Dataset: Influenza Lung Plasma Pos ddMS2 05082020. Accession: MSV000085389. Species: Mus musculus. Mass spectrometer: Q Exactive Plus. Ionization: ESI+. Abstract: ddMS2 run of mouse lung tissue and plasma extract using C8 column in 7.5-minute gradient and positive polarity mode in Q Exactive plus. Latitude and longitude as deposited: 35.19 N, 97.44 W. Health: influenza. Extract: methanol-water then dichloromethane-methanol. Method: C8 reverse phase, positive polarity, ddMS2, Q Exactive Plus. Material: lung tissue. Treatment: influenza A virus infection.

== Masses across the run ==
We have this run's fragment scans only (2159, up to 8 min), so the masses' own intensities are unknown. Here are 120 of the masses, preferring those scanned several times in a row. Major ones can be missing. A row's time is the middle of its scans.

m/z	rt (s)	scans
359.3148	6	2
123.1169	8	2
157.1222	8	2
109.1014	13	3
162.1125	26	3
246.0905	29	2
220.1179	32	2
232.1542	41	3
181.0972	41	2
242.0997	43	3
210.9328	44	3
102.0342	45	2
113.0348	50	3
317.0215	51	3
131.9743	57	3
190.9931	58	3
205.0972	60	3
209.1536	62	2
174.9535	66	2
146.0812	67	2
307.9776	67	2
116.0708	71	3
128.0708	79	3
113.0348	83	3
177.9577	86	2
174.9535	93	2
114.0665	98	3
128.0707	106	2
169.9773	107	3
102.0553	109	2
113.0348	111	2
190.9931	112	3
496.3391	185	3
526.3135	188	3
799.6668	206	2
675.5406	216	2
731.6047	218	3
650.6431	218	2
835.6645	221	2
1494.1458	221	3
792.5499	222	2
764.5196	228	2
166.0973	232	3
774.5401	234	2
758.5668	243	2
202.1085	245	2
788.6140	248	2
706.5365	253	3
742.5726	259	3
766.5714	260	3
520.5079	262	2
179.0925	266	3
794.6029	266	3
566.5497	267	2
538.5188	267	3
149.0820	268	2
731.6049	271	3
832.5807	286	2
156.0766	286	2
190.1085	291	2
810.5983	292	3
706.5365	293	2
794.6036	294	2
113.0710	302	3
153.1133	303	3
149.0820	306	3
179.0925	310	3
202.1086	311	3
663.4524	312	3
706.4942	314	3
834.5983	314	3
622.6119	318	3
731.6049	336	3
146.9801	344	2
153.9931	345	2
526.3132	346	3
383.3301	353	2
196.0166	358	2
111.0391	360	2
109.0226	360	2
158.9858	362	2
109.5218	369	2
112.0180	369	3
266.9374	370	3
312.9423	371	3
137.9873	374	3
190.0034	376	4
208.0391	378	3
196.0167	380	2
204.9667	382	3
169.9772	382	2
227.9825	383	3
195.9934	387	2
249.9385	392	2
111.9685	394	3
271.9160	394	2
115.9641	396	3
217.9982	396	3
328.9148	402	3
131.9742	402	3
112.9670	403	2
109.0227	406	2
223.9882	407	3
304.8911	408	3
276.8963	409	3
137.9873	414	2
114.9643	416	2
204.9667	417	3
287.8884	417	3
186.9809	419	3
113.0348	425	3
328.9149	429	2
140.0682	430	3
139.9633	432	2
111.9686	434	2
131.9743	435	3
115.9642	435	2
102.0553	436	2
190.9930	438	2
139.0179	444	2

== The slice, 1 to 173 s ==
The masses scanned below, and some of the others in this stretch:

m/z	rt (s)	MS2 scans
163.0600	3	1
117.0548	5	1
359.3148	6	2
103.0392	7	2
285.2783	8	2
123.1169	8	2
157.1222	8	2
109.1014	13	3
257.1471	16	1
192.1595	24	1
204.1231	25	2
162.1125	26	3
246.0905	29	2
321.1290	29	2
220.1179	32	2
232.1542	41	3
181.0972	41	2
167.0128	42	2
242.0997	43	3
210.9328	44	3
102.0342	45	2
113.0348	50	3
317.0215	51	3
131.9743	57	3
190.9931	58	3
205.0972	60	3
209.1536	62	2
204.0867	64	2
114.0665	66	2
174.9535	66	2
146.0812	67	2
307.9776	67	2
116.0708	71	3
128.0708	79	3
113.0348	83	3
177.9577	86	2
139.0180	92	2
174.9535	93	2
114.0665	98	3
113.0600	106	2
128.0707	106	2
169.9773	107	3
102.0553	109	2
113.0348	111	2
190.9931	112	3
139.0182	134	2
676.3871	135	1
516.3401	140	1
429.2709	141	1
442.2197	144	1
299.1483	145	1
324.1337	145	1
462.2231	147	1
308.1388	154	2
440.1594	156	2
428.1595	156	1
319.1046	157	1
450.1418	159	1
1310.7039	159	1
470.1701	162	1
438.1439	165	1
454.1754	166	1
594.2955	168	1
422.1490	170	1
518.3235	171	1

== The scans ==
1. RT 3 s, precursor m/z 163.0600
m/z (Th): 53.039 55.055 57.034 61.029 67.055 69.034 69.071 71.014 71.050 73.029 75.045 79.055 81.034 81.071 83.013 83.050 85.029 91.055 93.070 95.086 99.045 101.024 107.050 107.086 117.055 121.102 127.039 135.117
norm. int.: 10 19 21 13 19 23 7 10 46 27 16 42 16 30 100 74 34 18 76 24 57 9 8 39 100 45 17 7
Composition C6H11O5+; not identified further.
Peaks: m/z 53.039 C4H5+; m/z 55.055 C4H7+; m/z 57.034 C3H5O+; m/z 61.029 C2H5O2+; m/z 67.055 C5H7+; m/z 69.034 C4H5O+; m/z 71.014 C3H3O2+; m/z 71.050 C4H7O+; m/z 73.029 C3H5O2+; m/z 75.045 C3H7O2+; m/z 81.034 C5H5O+; m/z 83.013 C4H3O2+; m/z 83.050 C5H7O+; m/z 85.029 C4H5O2+; m/z 99.045 C5H7O2+; m/z 101.024 C4H5O3+; m/z 117.055 C5H9O3+; m/z 127.039 C6H7O3+

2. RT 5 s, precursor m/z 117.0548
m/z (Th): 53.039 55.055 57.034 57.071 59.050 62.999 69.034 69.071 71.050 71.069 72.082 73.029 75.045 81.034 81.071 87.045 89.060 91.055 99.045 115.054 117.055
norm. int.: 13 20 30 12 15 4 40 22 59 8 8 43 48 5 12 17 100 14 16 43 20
Composition C5H9O3+; not identified further.
Peaks: m/z 53.039 C4H5+; m/z 55.055 C4H7+; m/z 57.034 C3H5O+; m/z 59.050 C3H7O+; m/z 69.034 C4H5O+; m/z 71.050 C4H7O+; m/z 73.029 C3H5O2+; m/z 75.045 C3H7O2+; m/z 81.034 C5H5O+; m/z 87.045 C4H7O2+; m/z 89.060 C4H9O2+; m/z 99.045 C5H7O2+; m/z 117.055 C5H9O3+ (precursor)

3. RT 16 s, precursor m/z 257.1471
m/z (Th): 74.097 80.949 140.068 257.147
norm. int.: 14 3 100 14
Composition C10H22N2NaO4+; not identified further.
Peaks: m/z 74.097 C4H12N+; m/z 140.068 C5H11NNaO2+; m/z 257.147 C10H22N2NaO4+ (precursor)

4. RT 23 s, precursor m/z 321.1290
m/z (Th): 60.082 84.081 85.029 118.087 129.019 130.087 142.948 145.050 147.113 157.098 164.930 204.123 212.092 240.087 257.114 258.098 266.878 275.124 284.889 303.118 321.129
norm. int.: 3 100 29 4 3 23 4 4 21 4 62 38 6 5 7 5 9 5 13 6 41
Ion C12H21N2O8+, likely [M+H]+ of C12H20N2O8; structure open. Likely class: Carboxylic acids and derivatives.
Structure candidates for C12H20N2O8 [M+H]+, most likely first: NC(CCCCNC(=O)C(O)(CC(=O)O)CC(=O)O)C(=O)O: 18%; NCCCCC(NC(=O)C(O)(CC(=O)O)CC(=O)O)C(=O)O (in silico): 4%; NCCCCC(N)C(=O)OC(=O)CC(O)(CC(=O)O)C(=O)O: 4%; something else: 74%
Peaks: m/z 84.081 C5H10N+; m/z 85.029 C4H5O2+; m/z 118.087 C5H12NO2+; m/z 130.087 C6H12NO2+; m/z 147.113 C6H15N2O2+; m/z 157.098 C7H13N2O2+; m/z 204.123 C9H18NO4+; m/z 257.114 C11H17N2O5+; m/z 258.098 C11H16NO6+; m/z 321.129 C12H21N2O8+ (precursor)

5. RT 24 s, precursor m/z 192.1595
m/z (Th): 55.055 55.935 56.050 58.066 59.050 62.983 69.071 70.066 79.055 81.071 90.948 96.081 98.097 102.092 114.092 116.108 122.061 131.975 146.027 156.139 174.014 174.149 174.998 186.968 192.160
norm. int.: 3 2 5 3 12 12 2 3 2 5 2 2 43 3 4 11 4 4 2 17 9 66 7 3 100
Tentative: Triisopropanolamine (C9H21NO3, [M+H]+), C(C)(O)CN(CC(C)O)CC(C)O, or a close isomer.
Peaks: m/z 59.050 C3H7O+; m/z 81.071 C6H9+; m/z 96.081 C6H10N+; m/z 98.097 C6H12N+; m/z 114.092 C6H12NO+; m/z 116.108 C6H14NO+; m/z 156.139 C9H18NO+; m/z 174.149 C9H20NO2+; m/z 192.160 C9H22NO3+ (precursor)

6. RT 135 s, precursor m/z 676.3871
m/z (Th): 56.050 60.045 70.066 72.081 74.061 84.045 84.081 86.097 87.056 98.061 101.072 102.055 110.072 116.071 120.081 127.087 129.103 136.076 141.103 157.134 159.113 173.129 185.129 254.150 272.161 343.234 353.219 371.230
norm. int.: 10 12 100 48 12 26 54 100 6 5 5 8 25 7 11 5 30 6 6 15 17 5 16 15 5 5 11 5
Fragments with one fitting formula: 141.103 C7H13N2O+, 136.076 C8H10NO+, 127.087 C6H11N2O+, 120.081 C8H10N+, 116.071 C5H10NO2+, 110.072 C5H8N3+, 102.055 C4H8NO2+, 101.072 C4H9N2O+, 98.061 C5H8NO+, 87.056 C3H7N2O+, 86.097 C5H12N+, 84.081 C5H10N+, 84.045 C4H6NO+, 74.061 C3H8NO+, 72.081 C4H10N+, 70.066 C4H8N+, 60.045 C2H6NO+, 56.050 C3H6N+.

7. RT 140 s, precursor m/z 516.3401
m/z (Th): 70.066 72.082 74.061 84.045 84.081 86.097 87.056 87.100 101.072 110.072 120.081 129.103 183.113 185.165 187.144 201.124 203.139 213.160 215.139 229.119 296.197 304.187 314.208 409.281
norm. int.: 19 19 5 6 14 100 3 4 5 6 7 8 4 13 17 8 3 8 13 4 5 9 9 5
Ion C24H46N5O7+, likely [M+H]+ of C24H45N5O7; structure open.
Peaks: m/z 70.066 C4H8N+; m/z 72.082 C4H10N+; m/z 74.061 C3H8NO+; m/z 84.045 C4H6NO+; m/z 84.081 C5H10N+; m/z 86.097 C5H12N+; m/z 101.072 C4H9N2O+; m/z 110.072 C5H8N3+; m/z 120.081 C8H10N+; m/z 129.103 C6H13N2O+; m/z 183.113 C9H15N2O2+; m/z 185.165 C10H21N2O+; m/z 187.144 C9H19N2O2+; m/z 201.124 C9H17N2O3+; m/z 213.160 C11H21N2O2+; m/z 215.139 C10H19N2O3+; m/z 229.119 C10H17N2O4+; m/z 296.197 C15H26N3O3+; m/z 304.187 C13H26N3O5+; m/z 314.208 C15H28N3O4+

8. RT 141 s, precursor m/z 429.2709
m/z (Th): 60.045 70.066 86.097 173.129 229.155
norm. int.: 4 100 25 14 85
Ion C20H37N4O6+, likely [M+H]+ of C20H36N4O6; structure open.
Structure candidates for C20H36N4O6 [M+H]+, most likely first: CCC(C)C(NC(=O)C1CCCN1C(=O)C(NC(=O)C(N)C(C)O)C(C)C)C(=O)O (in silico): 9%; CC(C)CC(NC(=O)C1CCCN1C(=O)C(NC(=O)C(N)C(C)O)C(C)C)C(=O)O (in silico): 3%; something else: 88%
Peaks: m/z 70.066 C4H8N+; m/z 86.097 C5H12N+; m/z 173.129 C8H17N2O2+; m/z 229.155 C11H21N2O3+

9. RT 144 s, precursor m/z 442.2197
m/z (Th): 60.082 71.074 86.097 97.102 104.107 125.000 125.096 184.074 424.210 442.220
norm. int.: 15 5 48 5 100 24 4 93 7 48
Ion C18H37NO9P+, likely [M+H]+ of C18H36NO9P; structure open. Likely class: Glycerophospholipids.
Peaks: m/z 60.082 C3H10N+; m/z 86.097 C5H12N+; m/z 97.102 C7H13+; m/z 104.107 C5H14NO+; m/z 125.000 C2H6O4P+; m/z 125.096 C8H13O+; m/z 184.074 C5H15NO4P+; m/z 424.210 C18H35NO8P+; m/z 442.220 C18H37NO9P+ (precursor)

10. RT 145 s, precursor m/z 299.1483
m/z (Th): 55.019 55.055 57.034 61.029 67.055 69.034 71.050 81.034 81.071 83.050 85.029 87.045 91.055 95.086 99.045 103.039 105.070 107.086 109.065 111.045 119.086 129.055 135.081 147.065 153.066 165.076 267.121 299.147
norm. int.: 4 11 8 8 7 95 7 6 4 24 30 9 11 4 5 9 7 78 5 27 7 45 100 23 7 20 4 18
Ion C15H23O6+, likely [M+H]+ of C15H22O6; structure open.
Structure candidates for C15H22O6 [M+H]+, most likely first: Cc1ccc(C2OCC(O)C(C(O)C(O)CO)O2)cc1C: 14%; Cc1ccc(C2OC(CO)C(O)C(C(O)CO)O2)cc1C: 11%; Cc1ccc(C2OCC(O)C(C(O)C(O)CO)O2)c(C)c1: 5%; something else: 70%
Peaks: m/z 55.055 C4H7+; m/z 57.034 C3H5O+; m/z 61.029 C2H5O2+; m/z 67.055 C5H7+; m/z 69.034 C4H5O+; m/z 71.050 C4H7O+; m/z 81.034 C5H5O+; m/z 81.071 C6H9+; m/z 83.050 C5H7O+; m/z 85.029 C4H5O2+; m/z 87.045 C4H7O2+; m/z 91.055 C7H7+; m/z 95.086 C7H11+; m/z 99.045 C5H7O2+; m/z 103.039 C4H7O3+; m/z 105.070 C8H9+; m/z 107.086 C8H11+; m/z 109.065 C7H9O+; m/z 111.045 C6H7O2+; m/z 119.086 C9H11+; m/z 129.055 C6H9O3+; m/z 135.081 C9H11O+; m/z 147.065 C6H11O4+; m/z 165.076 C6H13O5+

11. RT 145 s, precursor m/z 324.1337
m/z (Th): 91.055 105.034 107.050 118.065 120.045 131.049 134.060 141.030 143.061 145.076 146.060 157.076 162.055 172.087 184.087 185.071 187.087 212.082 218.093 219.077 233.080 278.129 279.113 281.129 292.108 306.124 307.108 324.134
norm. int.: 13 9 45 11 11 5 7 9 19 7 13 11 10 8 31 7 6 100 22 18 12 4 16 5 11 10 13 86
Composition C18H18N3O3+; not identified further.
Peaks: m/z 91.055 C7H7+; m/z 105.034 C7H5O+; m/z 107.050 C7H7O+; m/z 118.065 C8H8N+; m/z 120.045 C7H6NO+; m/z 131.049 C9H7O+; m/z 134.060 C8H8NO+; m/z 141.030 C5H5N2O3+; m/z 143.061 C9H7N2+; m/z 145.076 C9H9N2+; m/z 146.060 C9H8NO+; m/z 157.076 C10H9N2+; m/z 162.055 C9H8NO2+; m/z 172.087 C10H10N3+; m/z 184.087 C11H10N3+; m/z 185.071 C11H9N2O+; m/z 187.087 C11H11N2O+; m/z 212.082 C12H10N3O+; m/z 218.093 C11H12N3O2+; m/z 219.077 C11H11N2O3+; m/z 233.080 C11H11N3O3+•; m/z 278.129 C17H16N3O+; m/z 279.113 C17H15N2O2+; m/z 281.129 C17H17N2O2+; m/z 292.108 C17H14N3O2+; m/z 306.124 C18H16N3O2+; m/z 307.108 C18H15N2O3+; m/z 324.134 C18H18N3O3+ (precursor)

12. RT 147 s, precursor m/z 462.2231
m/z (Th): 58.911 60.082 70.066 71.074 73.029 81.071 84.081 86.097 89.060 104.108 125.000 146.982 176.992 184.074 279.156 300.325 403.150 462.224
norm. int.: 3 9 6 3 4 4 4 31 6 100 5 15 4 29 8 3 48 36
Probably PC 11:0, C19H38NO8P, as [M+Na]+.
Peaks: m/z 60.082 C3H10N+; m/z 70.066 C4H8N+; m/z 73.029 C3H5O2+; m/z 81.071 C6H9+; m/z 86.097 C5H12N+; m/z 89.060 C4H9O2+; m/z 104.108 C5H14NO+; m/z 146.982 C2H5NaO4P+; m/z 403.150 C16H29NaO8P+; m/z 462.224 C19H38NNaO8P+ (precursor)

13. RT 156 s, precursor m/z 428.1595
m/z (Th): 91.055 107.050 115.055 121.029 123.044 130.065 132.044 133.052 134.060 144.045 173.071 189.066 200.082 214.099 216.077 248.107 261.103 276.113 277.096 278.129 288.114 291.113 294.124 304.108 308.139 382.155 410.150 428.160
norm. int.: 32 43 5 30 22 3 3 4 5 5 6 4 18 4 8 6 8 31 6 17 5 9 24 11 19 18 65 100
Ion C25H22N3O4+, likely [M+H]+ of C25H21N3O4; structure open.
Structure candidates for C25H21N3O4 [M+H]+, most likely first: O=C(Nc1ncc(-c2ccc(O)cc2)nc1Cc1ccccc1)C(O)c1ccc(O)cc1 (in silico): 12%; something else: 88%
Peaks: m/z 91.055 C7H7+; m/z 107.050 C7H7O+; m/z 115.055 C9H7+; m/z 121.029 C7H5O2+; m/z 123.044 C7H7O2+; m/z 130.065 C9H8N+; m/z 132.044 C8H6NO+; m/z 134.060 C8H8NO+; m/z 144.045 C9H6NO+; m/z 173.071 C10H9N2O+; m/z 189.066 C10H9N2O2+; m/z 200.082 C11H10N3O+; m/z 214.099 C12H12N3O+; m/z 216.077 C11H10N3O2+; m/z 248.107 C17H14NO+; m/z 261.103 C17H13N2O+; m/z 276.113 C17H14N3O+; m/z 288.114 C18H14N3O+; m/z 291.113 C18H15N2O2+; m/z 294.124 C17H16N3O2+; m/z 382.155 C24H20N3O2+; m/z 410.150 C25H20N3O3+; m/z 428.160 C25H22N3O4+ (precursor)

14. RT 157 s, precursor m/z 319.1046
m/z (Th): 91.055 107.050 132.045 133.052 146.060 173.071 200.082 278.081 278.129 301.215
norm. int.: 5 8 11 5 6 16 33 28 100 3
Best ion formula, uncertain: C17H16N2NaO3+. Another ion of the same compound would help confirm this. Some main peaks are unassigned, so the spectrum may be mixed.

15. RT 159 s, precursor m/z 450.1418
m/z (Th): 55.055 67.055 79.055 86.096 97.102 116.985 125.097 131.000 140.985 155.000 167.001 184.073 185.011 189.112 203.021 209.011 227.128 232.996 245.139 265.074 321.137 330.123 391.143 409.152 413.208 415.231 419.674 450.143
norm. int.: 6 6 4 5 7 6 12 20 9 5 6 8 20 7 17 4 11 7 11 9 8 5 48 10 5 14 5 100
Comes out with scan 13, and together they fit one molecule, C25H21N3O4, as [M+H]+ there and [M+Na]+ here. The ion is then C25H21N3NaO4+.
Peaks: m/z 55.055 C4H7+; m/z 67.055 C5H7+; m/z 79.055 C6H7+; m/z 86.096 C5H12N+; m/z 97.102 C7H13+; m/z 125.097 C8H13O+; m/z 265.074 C17H10N2Na+; m/z 321.137 C21H18N2Na+; m/z 330.123 C18H17N3NaO2+; m/z 391.143 C24H20N2NaO2+; m/z 450.143 C25H21N3NaO4+ (precursor)

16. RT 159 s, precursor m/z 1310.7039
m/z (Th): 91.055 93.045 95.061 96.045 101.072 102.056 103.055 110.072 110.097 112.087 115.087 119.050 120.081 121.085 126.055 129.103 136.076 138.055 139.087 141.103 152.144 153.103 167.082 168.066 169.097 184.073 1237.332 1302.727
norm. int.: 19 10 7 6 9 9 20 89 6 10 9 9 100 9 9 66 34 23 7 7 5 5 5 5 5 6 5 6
Fragments with one fitting formula: 153.103 C8H13N2O+, 152.144 C10H18N+, 141.103 C7H13N2O+, 139.087 C7H11N2O+, 136.076 C8H10NO+, 120.081 C8H10N+, 115.087 C5H11N2O+, 112.087 C5H10N3+, 110.097 C7H12N+, 110.072 C5H8N3+, 103.055 C8H7+, 102.056 C4H8NO2+, 101.072 C4H9N2O+, 96.045 C5H6NO+, 95.061 C5H7N2+, 93.045 C5H5N2+, 91.055 C7H7+.

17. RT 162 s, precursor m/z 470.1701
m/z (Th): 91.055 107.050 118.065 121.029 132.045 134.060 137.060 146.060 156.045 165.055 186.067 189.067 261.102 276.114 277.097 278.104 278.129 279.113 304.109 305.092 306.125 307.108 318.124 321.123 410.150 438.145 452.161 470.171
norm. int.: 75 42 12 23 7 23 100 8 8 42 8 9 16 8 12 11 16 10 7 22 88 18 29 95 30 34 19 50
Composition C27H24N3O5+; not identified further.
Structure candidates for C27H23N3O5 [M+H]+, most likely first: COC(c1ccc(O)cc1)C1(O)N=C2C(Cc3ccccc3)=NC(c3ccc(O)cc3)=CN2C1=O (in silico): 15%; COOC1(Cc2ccc(O)cc2)N=C2C(Cc3ccccc3)=NC(c3ccc(O)cc3)=CN2C1=O: 3%; something else: 82%
Peaks: m/z 91.055 C7H7+; m/z 107.050 C7H7O+; m/z 118.065 C8H8N+; m/z 121.029 C7H5O2+; m/z 132.045 C8H6NO+; m/z 134.060 C8H8NO+; m/z 137.060 C8H9O2+; m/z 146.060 C9H8NO+; m/z 156.045 C10H6NO+; m/z 165.055 C9H9O3+; m/z 186.067 C10H8N3O+; m/z 189.067 C10H9N2O2+; m/z 261.102 C17H13N2O+; m/z 276.114 C17H14N3O+; m/z 277.097 C14H15NO5+•; m/z 278.104 C14H16NO5+; m/z 278.129 C17H16N3O+; m/z 279.113 C14H17NO5+•; m/z 304.109 C18H14N3O2+; m/z 306.125 C18H16N3O2+; m/z 318.124 C16H18N2O5+•; m/z 410.150 C25H20N3O3+; m/z 438.145 C26H20N3O4+; m/z 452.161 C27H22N3O4+; m/z 470.171 C27H24N3O5+ (precursor)

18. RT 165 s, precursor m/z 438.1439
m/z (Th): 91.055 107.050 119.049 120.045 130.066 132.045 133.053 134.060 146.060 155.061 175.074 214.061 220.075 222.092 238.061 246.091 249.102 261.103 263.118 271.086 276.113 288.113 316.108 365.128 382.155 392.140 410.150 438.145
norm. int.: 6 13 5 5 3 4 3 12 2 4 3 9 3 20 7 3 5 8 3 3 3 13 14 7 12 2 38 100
Ion C26H20N3O4+, likely [M+H]+ of C26H19N3O4; structure open.
Structure candidates for C26H19N3O4 [M+H]+, most likely first: O=C1C(=Cc2ccc(O)cc2)N=C2C(Cc3cccc(O)c3)=NC(c3ccc(O)cc3)=CN12 (in silico): 6%; O=C1C(=Cc2ccc(O)c(O)c2)N=C2C(Cc3ccccc3)=NC(c3ccc(O)cc3)=CN12 (in silico): 6%; something else: 88%
Peaks: m/z 91.055 C7H7+; m/z 107.050 C7H7O+; m/z 119.049 C8H7O+; m/z 120.045 C7H6NO+; m/z 130.066 C9H8N+; m/z 132.045 C8H6NO+; m/z 134.060 C8H8NO+; m/z 146.060 C9H8NO+; m/z 155.061 C10H7N2+; m/z 214.061 C11H8N3O2+; m/z 222.092 C15H12NO+; m/z 249.102 C16H13N2O+; m/z 261.103 C17H13N2O+; m/z 263.118 C17H15N2O+; m/z 288.113 C18H14N3O+; m/z 316.108 C19H14N3O2+; m/z 382.155 C24H20N3O2+; m/z 392.140 C25H18N3O2+; m/z 410.150 C25H20N3O3+; m/z 438.145 C26H20N3O4+ (precursor)

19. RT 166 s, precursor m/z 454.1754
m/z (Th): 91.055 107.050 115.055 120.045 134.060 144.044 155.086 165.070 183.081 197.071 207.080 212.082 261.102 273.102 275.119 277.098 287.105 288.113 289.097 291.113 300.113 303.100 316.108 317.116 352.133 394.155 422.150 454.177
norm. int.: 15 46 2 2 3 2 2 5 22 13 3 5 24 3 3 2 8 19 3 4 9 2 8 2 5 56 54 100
Composition C27H24N3O4+; not identified further. Possibly formed in the source.
Peaks: m/z 91.055 C7H7+; m/z 107.050 C7H7O+; m/z 134.060 C8H8NO+; m/z 165.070 C13H9+; m/z 183.081 C13H11O+; m/z 197.071 C12H9N2O+; m/z 212.082 C12H10N3O+; m/z 261.102 C17H13N2O+; m/z 275.119 C18H15N2O+; m/z 287.105 C18H13N3O+•; m/z 288.113 C18H14N3O+; m/z 289.097 C18H13N2O2+; m/z 300.113 C19H14N3O+; m/z 316.108 C19H14N3O2+; m/z 394.155 C25H20N3O2+; m/z 422.150 C26H20N3O3+; m/z 454.177 C27H24N3O4+ (precursor)

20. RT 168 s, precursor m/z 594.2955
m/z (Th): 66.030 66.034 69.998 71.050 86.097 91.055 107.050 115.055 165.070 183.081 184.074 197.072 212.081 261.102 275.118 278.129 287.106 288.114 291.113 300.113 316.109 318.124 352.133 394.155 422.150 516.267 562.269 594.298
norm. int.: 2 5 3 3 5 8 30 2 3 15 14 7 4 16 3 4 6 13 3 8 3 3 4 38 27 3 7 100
Fragments with one fitting formula: 115.055 C9H7+, 107.050 C7H7O+, 91.055 C7H7+, 86.097 C5H12N+, 71.050 C4H7O+, 66.034 C4H4N+. Tentative formulas, best first: C36H40N3O5+, score 0.14.

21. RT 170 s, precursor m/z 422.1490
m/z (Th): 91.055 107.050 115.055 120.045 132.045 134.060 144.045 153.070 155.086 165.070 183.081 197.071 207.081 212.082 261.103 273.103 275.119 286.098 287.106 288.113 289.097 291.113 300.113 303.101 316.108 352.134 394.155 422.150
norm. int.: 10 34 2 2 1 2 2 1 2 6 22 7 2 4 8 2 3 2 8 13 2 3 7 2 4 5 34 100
Level 3: C26H19N3O3 | [M+H]+ | dehydrocoelenterazine or isomer | O=C1C(=Cc2ccc(O)cc2)N=C2C(Cc3ccccc3)=NC(c3ccc(O)cc3)=CN12.
Peaks: m/z 91.055 C7H7+; m/z 107.050 C7H7O+; m/z 120.045 C7H6NO+; m/z 183.081 C13H11O+; m/z 207.081 C15H11O+; m/z 212.082 C12H10N3O+; m/z 261.103 C17H13N2O+; m/z 275.119 C18H15N2O+; m/z 287.106 C18H13N3O+•; m/z 288.113 C18H14N3O+; m/z 291.113 C18H15N2O2+; m/z 300.113 C19H14N3O+; m/z 316.108 C19H14N3O2+; m/z 352.134 C24H18NO2+; m/z 394.155 C25H20N3O2+; m/z 422.150 C26H20N3O3+ (precursor)

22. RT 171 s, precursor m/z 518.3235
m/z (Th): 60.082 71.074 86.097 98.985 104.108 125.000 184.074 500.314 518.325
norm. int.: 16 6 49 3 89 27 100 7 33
Composition C24H50NNaO7P+; not identified further. Another ion of the same compound would help confirm this.
Peaks: m/z 60.082 C3H10N+; m/z 86.097 C5H12N+; m/z 104.108 C5H14NO+; m/z 500.314 C24H48NNaO6P+; m/z 518.325 C24H50NNaO7P+ (precursor)

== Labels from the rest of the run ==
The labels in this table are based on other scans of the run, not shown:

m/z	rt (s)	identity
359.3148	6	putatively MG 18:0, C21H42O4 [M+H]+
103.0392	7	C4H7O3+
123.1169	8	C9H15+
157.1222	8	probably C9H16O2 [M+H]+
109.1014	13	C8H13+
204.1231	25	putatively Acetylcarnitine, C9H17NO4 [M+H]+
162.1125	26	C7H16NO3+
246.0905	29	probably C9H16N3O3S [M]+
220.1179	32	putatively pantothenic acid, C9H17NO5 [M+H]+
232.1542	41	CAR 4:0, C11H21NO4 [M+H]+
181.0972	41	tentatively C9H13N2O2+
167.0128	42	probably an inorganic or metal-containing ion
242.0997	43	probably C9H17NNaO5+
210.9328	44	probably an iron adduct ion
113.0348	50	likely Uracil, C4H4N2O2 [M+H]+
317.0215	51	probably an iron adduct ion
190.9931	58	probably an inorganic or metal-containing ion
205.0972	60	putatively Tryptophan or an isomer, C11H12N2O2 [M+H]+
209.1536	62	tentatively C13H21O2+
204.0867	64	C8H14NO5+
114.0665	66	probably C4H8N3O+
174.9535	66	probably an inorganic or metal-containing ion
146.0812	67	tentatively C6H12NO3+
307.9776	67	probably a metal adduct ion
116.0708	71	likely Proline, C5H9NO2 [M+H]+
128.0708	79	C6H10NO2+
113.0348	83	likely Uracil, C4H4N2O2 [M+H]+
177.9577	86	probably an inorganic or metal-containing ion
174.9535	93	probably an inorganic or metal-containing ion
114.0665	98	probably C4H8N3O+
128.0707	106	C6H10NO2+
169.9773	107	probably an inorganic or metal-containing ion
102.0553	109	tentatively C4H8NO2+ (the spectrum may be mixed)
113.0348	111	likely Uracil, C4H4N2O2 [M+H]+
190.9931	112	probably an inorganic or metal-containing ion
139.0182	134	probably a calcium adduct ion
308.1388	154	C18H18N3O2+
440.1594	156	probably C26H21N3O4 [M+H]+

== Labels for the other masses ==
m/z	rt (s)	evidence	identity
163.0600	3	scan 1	C6H11O5+
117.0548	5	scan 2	C5H9O3+
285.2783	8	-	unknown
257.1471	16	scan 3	C10H22N2NaO4+
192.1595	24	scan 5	tentatively Triisopropanolamine or an isomer, C9H21NO3 [M+H]+, usually a lab contaminant
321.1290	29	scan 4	probably C12H20N2O8 [M+H]+
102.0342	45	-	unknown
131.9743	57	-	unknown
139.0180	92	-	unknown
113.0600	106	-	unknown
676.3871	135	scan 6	unknown
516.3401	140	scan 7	probably C24H45N5O7 [M+H]+
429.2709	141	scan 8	probably C20H36N4O6 [M+H]+
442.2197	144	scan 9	probably C18H36NO9P [M+H]+
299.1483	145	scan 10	probably C15H22O6 [M+H]+
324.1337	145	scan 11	C18H18N3O3+
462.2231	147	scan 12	likely PC 11:0, C19H38NO8P [M+Na]+
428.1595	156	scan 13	probably C25H21N3O4 [M+H]+
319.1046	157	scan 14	tentatively C17H16N2NaO3+ (the spectrum may be mixed)
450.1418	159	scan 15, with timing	probably [M+Na]+ of the molecule that gives 428.1595 (C25H21N3O4)
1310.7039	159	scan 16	unknown
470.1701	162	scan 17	C27H24N3O5+
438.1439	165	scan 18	probably C26H19N3O4 [M+H]+
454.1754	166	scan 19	C27H24N3O4+
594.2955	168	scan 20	unknown
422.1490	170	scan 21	tentatively dehydrocoelenterazine or an isomer, C26H19N3O3 [M+H]+
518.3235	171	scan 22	probably C24H50NNaO7P+

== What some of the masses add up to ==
- At 156 s, 2 masses probably come from one molecule, C25H21N3O4: 428.1595 [M+H]+ and 450.1418 [M+Na]+.